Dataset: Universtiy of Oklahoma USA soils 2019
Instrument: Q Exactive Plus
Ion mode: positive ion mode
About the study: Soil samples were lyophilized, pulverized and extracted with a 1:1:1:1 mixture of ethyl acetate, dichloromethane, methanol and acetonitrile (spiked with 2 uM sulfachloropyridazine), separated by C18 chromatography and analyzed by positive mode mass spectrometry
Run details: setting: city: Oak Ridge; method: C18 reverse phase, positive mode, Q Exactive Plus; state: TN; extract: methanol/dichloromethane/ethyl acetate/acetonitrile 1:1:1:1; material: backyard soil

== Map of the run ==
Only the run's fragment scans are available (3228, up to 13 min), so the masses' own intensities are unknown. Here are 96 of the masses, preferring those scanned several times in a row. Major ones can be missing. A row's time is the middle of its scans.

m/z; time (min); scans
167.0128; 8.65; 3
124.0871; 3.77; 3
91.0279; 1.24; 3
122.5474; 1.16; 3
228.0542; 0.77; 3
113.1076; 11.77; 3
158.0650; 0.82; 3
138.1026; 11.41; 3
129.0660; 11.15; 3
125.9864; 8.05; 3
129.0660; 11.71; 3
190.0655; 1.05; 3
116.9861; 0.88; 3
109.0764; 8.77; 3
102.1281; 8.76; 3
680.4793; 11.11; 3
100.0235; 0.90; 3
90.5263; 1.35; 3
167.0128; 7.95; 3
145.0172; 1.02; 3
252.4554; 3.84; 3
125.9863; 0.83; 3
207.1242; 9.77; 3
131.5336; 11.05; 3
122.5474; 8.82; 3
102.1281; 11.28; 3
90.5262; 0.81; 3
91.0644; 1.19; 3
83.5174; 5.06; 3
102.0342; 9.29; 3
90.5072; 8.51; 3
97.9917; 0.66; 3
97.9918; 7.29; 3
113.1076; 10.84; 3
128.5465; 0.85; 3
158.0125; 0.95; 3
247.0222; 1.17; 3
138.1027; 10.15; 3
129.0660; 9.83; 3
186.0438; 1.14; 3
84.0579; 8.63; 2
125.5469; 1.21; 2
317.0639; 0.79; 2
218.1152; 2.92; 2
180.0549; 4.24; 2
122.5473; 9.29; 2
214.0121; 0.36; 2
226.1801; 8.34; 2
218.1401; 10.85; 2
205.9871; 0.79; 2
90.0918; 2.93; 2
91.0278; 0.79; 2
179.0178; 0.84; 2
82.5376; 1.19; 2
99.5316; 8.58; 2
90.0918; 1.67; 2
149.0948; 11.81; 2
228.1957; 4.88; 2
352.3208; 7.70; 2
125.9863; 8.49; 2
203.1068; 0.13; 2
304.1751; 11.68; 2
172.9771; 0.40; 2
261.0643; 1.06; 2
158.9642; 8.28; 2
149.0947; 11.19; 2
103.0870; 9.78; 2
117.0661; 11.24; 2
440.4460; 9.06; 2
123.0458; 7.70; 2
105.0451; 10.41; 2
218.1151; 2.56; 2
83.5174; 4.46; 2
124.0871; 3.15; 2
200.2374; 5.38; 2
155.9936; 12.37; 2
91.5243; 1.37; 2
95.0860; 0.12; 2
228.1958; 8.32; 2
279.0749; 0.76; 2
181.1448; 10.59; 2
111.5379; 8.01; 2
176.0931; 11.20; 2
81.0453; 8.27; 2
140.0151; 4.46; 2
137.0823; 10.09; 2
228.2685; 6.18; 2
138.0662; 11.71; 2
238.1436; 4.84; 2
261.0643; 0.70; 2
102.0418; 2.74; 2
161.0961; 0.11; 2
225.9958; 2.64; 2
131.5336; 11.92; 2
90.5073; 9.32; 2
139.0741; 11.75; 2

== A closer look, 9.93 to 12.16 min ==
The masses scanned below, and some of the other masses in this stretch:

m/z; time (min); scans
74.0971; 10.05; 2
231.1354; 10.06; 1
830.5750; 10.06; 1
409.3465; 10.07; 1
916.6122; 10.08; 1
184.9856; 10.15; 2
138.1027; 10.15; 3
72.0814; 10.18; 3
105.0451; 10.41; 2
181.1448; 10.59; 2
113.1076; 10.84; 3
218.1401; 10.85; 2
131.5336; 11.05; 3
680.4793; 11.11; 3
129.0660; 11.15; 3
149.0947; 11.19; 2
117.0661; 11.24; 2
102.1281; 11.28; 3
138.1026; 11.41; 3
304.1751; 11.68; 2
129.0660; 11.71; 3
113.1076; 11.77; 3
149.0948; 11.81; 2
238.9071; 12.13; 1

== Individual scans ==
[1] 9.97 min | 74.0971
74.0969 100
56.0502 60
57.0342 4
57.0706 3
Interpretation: Best ion formula, uncertain: C4H12N+.

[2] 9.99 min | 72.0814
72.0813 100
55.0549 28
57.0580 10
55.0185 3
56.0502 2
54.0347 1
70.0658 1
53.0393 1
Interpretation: C4H10N+; most likely C4H9N as [M+H]+. No structure assigned.
Peak assignments:
  55.0549: C4H7+
  56.0502: C3H6N+
  72.0813: C4H10N+ precursor
Possible structures (probability):
  Pyrrolidine, C1CCNC1 as [M+H]+ 42%
  1-amino-2-methylpropan-2-ol, CC(C)(O)CN as [M+H-H2O]+ 5%
  not listed 53%

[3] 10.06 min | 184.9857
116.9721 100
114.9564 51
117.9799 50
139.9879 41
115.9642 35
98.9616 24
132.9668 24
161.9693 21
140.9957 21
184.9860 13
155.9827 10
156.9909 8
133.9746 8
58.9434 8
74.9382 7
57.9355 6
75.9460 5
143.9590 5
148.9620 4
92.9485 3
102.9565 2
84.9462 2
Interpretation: Likely inorganic or metal-containing ion.

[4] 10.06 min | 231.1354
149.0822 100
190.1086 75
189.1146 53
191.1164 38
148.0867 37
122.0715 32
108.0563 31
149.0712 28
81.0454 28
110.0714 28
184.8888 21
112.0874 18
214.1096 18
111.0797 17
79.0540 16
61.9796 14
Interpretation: Mass differences fit NH3 to 214.1096. Ranked ion formulas (unconfirmed): C11H15N6+, score 0.84. If C11H15N6+: fragments: 214.1096 C11H12N5+, 190.1086 C9H12N5+, 189.1146 C10H13N4+, 149.0822 C7H9N4+, 148.0867 C8H10N3+, 122.0715 C6H8N3+, 112.0874 C5H10N3+, 110.0714 C5H8N3+, 108.0563 C5H6N3+, 81.0454 C4H5N2+, 79.0540 C6H7+.

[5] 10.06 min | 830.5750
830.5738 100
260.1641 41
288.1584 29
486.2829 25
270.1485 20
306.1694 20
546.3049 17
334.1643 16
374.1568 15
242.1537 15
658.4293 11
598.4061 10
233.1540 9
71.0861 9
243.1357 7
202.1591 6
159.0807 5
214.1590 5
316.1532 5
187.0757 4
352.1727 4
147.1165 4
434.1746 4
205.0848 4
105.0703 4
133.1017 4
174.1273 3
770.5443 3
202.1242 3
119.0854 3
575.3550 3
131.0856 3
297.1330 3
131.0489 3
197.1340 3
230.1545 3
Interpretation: By mass alone: 147.1165 C11H15+, 133.1017 C10H13+, 131.0856 C10H11+, 119.0854 C9H11+, 105.0703 C8H9+, 71.0861 C5H11+.

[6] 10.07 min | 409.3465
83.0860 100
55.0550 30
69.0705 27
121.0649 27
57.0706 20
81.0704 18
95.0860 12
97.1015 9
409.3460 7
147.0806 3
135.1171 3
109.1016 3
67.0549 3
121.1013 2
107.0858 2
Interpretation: [M+H]+ of C29H44O; best candidate, uncertain: CCC(C=CC(C)C1CCC2C3CCC4=CC(=O)C=CC4(C)C3CCC12C)C(C)C. Class: Steroids and steroid derivatives.
Peak assignments:
  55.0550: C4H7+
  57.0706: C4H9+
  69.0705: C5H9+
  81.0704: C6H9+
  83.0860: C6H11+
  95.0860: C7H11+
  97.1015: C7H13+
  121.0649: C8H9O+
  409.3460: C29H45O+ precursor
Possible structures for C29H44O [M+H]+ (probability):
  CCC(C=CC(C)C1CCC2C3CCC4=CC(=O)C=CC4(C)C3CCC12C)C(C)C 59%
  CCC(C=CC(C)C1CCC2C3CC(=O)C4=CC=CCC4(C)C3CCC12C)C(C)C 6%
  CCC(C=CC(C)C1CCC2C3CCC4=CC=CC(=O)C4(C)C3CCC12C)C(C)C 5%
  not listed 30%

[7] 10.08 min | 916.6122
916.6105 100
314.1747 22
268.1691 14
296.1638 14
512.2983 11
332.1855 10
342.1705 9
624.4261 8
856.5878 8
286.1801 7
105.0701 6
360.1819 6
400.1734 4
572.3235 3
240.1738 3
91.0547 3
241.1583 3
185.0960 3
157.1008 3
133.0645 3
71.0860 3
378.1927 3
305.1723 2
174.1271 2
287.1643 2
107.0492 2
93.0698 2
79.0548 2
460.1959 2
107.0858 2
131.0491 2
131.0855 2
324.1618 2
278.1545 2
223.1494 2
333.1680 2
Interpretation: By mass alone: 157.1008 C12H13+, 131.0855 C10H11+, 107.0858 C8H11+, 105.0701 C8H9+, 93.0698 C7H9+, 91.0547 C7H7+, 79.0548 C6H7+, 71.0860 C5H11+. Commonly read as 91.0547 (benzyl or tropylium), though other structures fit.

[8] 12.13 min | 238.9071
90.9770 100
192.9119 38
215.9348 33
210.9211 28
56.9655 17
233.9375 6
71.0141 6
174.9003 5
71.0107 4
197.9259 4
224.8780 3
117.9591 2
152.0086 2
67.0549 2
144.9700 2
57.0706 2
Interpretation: Likely inorganic or metal-containing ion.

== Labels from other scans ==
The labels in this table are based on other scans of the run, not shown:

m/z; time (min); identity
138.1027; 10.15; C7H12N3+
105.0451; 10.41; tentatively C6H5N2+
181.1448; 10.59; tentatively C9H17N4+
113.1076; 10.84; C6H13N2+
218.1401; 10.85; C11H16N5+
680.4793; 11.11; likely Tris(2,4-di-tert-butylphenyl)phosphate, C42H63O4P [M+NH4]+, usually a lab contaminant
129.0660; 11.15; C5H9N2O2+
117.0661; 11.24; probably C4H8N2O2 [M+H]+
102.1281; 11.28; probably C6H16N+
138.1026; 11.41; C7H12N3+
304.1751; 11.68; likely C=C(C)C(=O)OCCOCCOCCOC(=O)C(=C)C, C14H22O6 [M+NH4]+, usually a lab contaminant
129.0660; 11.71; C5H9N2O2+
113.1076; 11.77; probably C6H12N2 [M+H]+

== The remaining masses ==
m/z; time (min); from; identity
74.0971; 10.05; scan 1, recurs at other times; tentatively C4H12N+ (perhaps background, or a peak's tail)
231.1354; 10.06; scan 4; unlabelled
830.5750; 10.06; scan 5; unlabelled
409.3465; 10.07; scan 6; tentatively CCC(C=CC(C)C1CCC2C3CCC4=CC(=O)C=CC4(C)C3CCC12C)C(C)C, C29H44O [M+H]+
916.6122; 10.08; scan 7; unlabelled
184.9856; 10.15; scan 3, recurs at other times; probably an inorganic or metal-containing ion (perhaps background, or a peak's tail)
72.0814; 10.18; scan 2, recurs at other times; probably C4H9N [M+H]+ (perhaps background, or a peak's tail)
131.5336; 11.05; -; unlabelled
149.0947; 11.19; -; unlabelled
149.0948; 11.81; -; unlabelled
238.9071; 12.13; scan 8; probably an inorganic or metal-containing ion